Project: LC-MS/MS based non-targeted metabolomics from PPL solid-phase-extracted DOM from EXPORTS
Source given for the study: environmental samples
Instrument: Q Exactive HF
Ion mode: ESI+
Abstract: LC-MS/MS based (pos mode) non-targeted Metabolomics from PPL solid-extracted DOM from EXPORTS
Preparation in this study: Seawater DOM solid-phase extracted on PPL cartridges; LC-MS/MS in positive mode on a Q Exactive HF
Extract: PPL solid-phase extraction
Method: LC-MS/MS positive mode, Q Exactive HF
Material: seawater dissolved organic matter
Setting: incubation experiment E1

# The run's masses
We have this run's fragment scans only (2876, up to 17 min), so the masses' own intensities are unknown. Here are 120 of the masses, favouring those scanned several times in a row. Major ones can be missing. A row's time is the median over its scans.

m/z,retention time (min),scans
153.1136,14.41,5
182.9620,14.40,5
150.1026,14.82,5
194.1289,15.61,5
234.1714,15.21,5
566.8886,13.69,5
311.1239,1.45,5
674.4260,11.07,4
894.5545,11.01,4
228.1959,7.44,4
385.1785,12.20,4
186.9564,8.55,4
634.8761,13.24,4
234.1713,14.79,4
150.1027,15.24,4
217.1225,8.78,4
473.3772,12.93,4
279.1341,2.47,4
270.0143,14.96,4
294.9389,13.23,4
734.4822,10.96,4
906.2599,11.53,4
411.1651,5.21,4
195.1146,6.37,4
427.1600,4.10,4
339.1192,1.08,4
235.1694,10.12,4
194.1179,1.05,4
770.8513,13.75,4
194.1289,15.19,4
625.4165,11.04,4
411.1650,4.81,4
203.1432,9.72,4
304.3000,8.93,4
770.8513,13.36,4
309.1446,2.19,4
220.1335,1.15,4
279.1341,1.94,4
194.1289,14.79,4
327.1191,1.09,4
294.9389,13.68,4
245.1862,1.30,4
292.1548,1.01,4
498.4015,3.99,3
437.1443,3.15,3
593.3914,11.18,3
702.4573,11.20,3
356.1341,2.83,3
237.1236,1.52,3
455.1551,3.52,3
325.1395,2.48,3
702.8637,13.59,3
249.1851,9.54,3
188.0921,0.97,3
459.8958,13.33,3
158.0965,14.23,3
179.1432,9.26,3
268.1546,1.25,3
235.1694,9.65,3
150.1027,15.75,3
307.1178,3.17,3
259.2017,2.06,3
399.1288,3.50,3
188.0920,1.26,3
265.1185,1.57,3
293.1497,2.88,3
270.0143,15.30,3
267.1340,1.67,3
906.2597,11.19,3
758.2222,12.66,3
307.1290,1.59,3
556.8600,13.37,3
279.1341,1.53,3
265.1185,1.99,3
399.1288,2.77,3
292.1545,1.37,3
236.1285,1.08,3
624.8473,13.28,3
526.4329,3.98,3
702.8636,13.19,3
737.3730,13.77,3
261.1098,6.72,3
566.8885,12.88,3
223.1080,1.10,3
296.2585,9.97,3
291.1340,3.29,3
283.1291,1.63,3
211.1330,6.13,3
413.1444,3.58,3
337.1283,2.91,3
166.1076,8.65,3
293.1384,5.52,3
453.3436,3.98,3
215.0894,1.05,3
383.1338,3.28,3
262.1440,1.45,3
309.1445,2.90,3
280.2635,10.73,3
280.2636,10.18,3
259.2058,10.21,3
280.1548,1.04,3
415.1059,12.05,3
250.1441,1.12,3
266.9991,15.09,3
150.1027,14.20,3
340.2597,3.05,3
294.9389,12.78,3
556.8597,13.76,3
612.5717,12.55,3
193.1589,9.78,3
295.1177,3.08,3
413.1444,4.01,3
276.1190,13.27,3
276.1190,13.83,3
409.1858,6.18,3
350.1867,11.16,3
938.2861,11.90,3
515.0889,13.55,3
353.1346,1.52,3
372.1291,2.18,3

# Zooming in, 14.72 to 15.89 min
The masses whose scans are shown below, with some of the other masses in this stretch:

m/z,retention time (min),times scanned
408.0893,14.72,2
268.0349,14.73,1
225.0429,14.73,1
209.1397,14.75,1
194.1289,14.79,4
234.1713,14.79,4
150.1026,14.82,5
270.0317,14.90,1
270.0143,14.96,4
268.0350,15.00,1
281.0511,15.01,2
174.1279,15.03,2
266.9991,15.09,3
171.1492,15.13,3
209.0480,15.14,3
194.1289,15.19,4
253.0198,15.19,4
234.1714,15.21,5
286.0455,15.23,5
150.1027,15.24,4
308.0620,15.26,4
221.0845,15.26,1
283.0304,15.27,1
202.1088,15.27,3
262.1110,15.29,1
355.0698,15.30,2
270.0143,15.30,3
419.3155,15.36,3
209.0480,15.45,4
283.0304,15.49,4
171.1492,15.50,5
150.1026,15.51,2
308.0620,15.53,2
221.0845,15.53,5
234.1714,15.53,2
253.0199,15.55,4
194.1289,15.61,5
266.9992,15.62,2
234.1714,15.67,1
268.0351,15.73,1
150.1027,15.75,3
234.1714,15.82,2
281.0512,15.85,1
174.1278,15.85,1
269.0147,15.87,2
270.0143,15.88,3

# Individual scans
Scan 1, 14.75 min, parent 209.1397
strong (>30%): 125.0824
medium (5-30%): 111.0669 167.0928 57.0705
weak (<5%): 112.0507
Tentative composition C10H17N4O+.
Peak assignments: 57.0705 C4H9+; 111.0669 C4H7N4+; 125.0824 C5H9N4+; 167.0928 C7H11N4O+

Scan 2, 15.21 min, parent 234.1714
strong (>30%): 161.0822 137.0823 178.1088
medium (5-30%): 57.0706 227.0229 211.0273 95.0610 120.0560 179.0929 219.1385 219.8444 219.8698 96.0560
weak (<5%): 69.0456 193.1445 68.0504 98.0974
Likely formula C12H19N5 ([M+H]+, ion C12H20N5+).
Peak assignments: 57.0706 C4H9+; 69.0456 C3H5N2+; 95.0610 C5H7N2+; 96.0560 C4H6N3+; 120.0560 C6H6N3+; 137.0823 C6H9N4+; 161.0822 C8H9N4+; 178.1088 C8H12N5+; 193.1445 C10H17N4+

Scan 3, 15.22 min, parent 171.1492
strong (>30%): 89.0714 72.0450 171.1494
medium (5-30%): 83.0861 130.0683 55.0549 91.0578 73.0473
Likely formula C9H18N2O ([M+H]+, ion C9H19N2O+).
Structure candidates for C9H18N2O [M+H]+, most likely first: 3-Cyclohexyl-1,1-dimethylurea, CN(C)C(=O)NC1CCCCC1, p=14%; other, p=86%
Peak assignments: 55.0549 C4H7+; 72.0450 C3H6NO+; 83.0861 C6H11+; 89.0714 C3H9N2O+; 171.1494 precursor

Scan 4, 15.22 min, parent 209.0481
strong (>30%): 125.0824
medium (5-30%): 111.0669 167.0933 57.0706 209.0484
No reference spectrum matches. No confident formula. Fragments with one fitting formula: 111.0669 C4H7N4+.

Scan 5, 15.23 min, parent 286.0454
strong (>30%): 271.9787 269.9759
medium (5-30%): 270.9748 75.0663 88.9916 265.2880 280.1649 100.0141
Likely inorganic or metal-containing ion. This scan alone may not settle the call.

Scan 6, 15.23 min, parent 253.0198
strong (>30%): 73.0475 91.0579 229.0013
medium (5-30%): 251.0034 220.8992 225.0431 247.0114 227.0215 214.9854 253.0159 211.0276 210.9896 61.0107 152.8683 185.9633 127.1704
Probably not a sample metabolite as such: iron adduct ion, FeC7H17O4S+.

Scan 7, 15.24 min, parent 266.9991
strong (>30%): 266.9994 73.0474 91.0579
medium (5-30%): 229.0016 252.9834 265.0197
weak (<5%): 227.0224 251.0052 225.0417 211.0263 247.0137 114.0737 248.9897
Likely metal adduct ion.

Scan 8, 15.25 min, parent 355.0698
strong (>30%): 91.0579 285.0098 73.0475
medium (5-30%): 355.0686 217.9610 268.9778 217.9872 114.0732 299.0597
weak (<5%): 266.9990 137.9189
Likely siloxane background ion.

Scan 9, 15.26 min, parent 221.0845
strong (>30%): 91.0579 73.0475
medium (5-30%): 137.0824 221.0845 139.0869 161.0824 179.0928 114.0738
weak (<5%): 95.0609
Likely metal adduct ion.

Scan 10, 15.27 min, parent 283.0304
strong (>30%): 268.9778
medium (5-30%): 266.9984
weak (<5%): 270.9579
Likely inorganic or metal-containing ion.

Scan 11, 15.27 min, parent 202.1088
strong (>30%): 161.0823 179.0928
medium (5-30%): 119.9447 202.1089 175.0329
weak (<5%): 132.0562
Tentative composition C10H12N5+.
Peak assignments: 132.0562 C7H6N3+; 161.0823 C8H9N4+; 202.1089 precursor

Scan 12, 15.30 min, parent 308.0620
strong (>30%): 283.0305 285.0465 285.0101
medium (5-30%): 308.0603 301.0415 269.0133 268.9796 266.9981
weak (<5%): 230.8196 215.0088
Likely metal adduct ion.

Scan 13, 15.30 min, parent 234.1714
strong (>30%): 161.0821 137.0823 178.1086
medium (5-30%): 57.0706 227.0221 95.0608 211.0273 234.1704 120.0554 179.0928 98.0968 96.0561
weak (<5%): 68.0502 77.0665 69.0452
Likely formula C12H19N5 ([M+H]+, ion C12H20N5+).
Peak assignments: 57.0706 C4H9+; 68.0502 C4H6N+; 95.0608 C5H7N2+; 96.0561 C4H6N3+; 98.0968 C6H12N+; 120.0554 C6H6N3+; 137.0823 C6H9N4+; 161.0821 C8H9N4+; 178.1086 C8H12N5+; 234.1704 precursor

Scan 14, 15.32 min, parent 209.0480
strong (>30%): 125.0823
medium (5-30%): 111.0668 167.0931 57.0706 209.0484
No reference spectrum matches. No confident formula. Fragments with one fitting formula: 111.0668 C4H7N4+.

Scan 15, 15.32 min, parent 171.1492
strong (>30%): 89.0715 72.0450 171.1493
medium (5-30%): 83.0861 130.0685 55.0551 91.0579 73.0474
Likely formula C9H18N2O ([M+H]+, ion C9H19N2O+).
Structure candidates for C9H18N2O [M+H]+, most likely first: 3-Cyclohexyl-1,1-dimethylurea, CN(C)C(=O)NC1CCCCC1, p=14%; other, p=86%
Peak assignments: 55.0551 C4H7+; 72.0450 C3H6NO+; 83.0861 C6H11+; 89.0715 C3H9N2O+; 171.1493 precursor

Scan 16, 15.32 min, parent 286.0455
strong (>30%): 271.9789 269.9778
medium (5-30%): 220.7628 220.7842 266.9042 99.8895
Likely inorganic or metal-containing ion.

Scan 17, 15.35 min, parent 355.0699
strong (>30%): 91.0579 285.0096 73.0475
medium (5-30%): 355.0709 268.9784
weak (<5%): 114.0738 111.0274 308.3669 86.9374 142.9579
Likely siloxane background ion.

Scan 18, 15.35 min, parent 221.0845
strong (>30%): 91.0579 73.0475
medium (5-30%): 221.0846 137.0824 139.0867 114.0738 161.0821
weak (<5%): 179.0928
Likely metal adduct ion.

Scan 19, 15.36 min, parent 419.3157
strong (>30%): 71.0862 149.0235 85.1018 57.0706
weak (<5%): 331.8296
Likely formula C26H42O4 ([M+H]+, ion C26H43O4+).
Peak assignments: 57.0706 C4H9+; 71.0862 C5H11+; 85.1018 C6H13+; 149.0235 C8H5O3+

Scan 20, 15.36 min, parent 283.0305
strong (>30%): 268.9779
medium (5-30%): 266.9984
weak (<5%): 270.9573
Likely inorganic or metal-containing ion.

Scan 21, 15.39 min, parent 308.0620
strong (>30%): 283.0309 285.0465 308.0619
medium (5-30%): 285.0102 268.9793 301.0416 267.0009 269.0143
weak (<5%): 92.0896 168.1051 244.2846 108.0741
Likely metal adduct ion.

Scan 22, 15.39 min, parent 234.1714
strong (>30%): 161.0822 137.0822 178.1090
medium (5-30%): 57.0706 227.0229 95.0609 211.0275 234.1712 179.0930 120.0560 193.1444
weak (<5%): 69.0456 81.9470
Likely formula C12H19N5 ([M+H]+, ion C12H20N5+).
Peak assignments: 57.0706 C4H9+; 69.0456 C3H5N2+; 95.0609 C5H7N2+; 120.0560 C6H6N3+; 137.0822 C6H9N4+; 161.0822 C8H9N4+; 178.1090 C8H12N5+; 234.1712 precursor

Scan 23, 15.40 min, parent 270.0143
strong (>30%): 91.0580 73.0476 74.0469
Likely siloxane background ion.

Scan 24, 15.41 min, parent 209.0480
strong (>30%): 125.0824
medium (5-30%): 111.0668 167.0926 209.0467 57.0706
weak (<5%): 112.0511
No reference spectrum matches. No confident formula. Fragments with one fitting formula: 111.0668 C4H7N4+.

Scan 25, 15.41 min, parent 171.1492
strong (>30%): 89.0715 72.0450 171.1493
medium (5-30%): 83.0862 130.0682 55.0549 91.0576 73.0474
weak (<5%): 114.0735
Likely formula C9H18N2O ([M+H]+, ion C9H19N2O+).
Structure candidates for C9H18N2O [M+H]+, most likely first: 3-Cyclohexyl-1,1-dimethylurea, CN(C)C(=O)NC1CCCCC1, p=14%; other, p=86%
Peak assignments: 55.0549 C4H7+; 72.0450 C3H6NO+; 83.0862 C6H11+; 89.0715 C3H9N2O+; 171.1493 precursor

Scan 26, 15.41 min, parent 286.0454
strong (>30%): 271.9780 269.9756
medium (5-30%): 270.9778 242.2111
Likely inorganic or metal-containing ion. This scan alone may not settle the call.

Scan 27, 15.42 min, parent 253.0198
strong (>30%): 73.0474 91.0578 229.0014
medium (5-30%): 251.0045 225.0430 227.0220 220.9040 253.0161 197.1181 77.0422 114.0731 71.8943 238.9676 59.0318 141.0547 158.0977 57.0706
Probably not a sample metabolite as such: iron adduct ion, FeC7H17O4S+.

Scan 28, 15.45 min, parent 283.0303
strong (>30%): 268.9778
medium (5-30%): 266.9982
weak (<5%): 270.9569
Likely inorganic or metal-containing ion.

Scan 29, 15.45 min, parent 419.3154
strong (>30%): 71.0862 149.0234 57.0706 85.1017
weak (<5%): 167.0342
Likely formula C26H42O4 ([M+H]+, ion C26H43O4+).
Peak assignments: 57.0706 C4H9+; 71.0862 C5H11+; 85.1017 C6H13+; 149.0234 C8H5O3+

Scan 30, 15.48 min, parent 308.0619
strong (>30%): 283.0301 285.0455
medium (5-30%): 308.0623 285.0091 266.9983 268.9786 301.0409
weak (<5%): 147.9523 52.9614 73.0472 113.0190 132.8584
Likely metal adduct ion.

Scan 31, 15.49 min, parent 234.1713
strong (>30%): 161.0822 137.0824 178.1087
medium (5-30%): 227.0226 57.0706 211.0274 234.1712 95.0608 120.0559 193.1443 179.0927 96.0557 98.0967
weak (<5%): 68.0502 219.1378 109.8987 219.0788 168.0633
Likely formula C12H19N5 ([M+H]+, ion C12H20N5+).
Peak assignments: 57.0706 C4H9+; 68.0502 C4H6N+; 95.0608 C5H7N2+; 96.0557 C4H6N3+; 98.0967 C6H12N+; 120.0559 C6H6N3+; 137.0824 C6H9N4+; 161.0822 C8H9N4+; 178.1087 C8H12N5+; 234.1712 precursor

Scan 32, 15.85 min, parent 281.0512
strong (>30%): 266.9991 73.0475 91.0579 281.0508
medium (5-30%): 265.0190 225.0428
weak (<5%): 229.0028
Likely siloxane background ion.

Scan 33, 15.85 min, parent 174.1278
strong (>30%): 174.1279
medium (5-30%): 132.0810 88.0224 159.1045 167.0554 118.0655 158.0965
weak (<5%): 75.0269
[M+H]+ of C12H15N; best candidate, uncertain: 2,2,4-Trimethyl-1,2-dihydroquinoline, CC1=CC(C)(C)Nc2ccccc21.
Structure candidates for C12H15N [M+H]+, most likely first: 2,2,4-Trimethyl-1,2-dihydroquinoline, CC1=CC(C)(C)Nc2ccccc21, p=65%; other, p=35%
Peak assignments: 118.0655 C8H8N+; 132.0810 C9H10N+; 158.0965 C11H12N+; 159.1045 C11H13N+•; 174.1279 precursor

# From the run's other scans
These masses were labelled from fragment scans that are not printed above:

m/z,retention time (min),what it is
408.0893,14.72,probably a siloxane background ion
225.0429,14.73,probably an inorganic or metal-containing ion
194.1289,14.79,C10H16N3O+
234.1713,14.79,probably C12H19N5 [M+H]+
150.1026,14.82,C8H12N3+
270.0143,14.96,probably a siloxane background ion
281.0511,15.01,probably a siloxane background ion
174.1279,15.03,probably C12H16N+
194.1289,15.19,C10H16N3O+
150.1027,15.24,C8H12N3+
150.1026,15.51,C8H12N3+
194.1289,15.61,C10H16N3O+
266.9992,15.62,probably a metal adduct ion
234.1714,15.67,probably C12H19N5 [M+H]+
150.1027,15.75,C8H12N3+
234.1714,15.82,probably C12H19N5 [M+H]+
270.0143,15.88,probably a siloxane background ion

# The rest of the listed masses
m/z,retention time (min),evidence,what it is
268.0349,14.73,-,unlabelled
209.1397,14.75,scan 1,tentatively C10H17N4O+
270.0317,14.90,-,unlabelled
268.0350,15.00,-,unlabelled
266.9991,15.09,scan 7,probably a metal adduct ion
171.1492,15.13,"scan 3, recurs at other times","probably C9H18N2O [M+H]+ (perhaps background, or a peak's tail)"
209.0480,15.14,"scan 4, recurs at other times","unlabelled (perhaps background, or a peak's tail)"
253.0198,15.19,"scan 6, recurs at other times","probably an iron adduct ion (perhaps background, or a peak's tail)"
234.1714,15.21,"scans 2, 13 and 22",probably C12H19N5 [M+H]+
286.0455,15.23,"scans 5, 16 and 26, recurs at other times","probably an inorganic or metal-containing ion (perhaps background, or a peak's tail)"
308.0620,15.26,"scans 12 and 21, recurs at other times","probably a metal adduct ion (perhaps background, or a peak's tail)"
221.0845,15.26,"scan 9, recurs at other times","probably a metal adduct ion (perhaps background, or a peak's tail)"
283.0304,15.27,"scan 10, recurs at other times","probably an inorganic or metal-containing ion (perhaps background, or a peak's tail)"
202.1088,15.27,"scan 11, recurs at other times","tentatively C10H12N5+ (perhaps background, or a peak's tail)"
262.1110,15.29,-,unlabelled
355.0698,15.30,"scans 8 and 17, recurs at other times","probably a siloxane background ion (perhaps background, or a peak's tail)"
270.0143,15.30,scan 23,probably a siloxane background ion
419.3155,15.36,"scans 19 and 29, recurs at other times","probably C26H42O4 [M+H]+ (perhaps background, or a peak's tail)"
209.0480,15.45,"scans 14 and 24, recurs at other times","unlabelled (perhaps background, or a peak's tail)"
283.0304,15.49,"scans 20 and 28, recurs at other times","probably an inorganic or metal-containing ion (perhaps background, or a peak's tail)"
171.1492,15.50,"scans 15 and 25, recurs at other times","probably C9H18N2O [M+H]+ (perhaps background, or a peak's tail)"
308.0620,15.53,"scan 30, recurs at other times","probably a metal adduct ion (perhaps background, or a peak's tail)"
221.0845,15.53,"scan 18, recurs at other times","probably a metal adduct ion (perhaps background, or a peak's tail)"
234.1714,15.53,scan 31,probably C12H19N5 [M+H]+
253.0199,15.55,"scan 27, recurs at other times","probably an iron adduct ion (perhaps background, or a peak's tail)"
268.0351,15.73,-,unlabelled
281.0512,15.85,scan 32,probably a siloxane background ion
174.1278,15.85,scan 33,"tentatively 2,2,4-Trimethyl-1,2-dihydroquinoline, C12H15N [M+H]+, usually a lab contaminant"
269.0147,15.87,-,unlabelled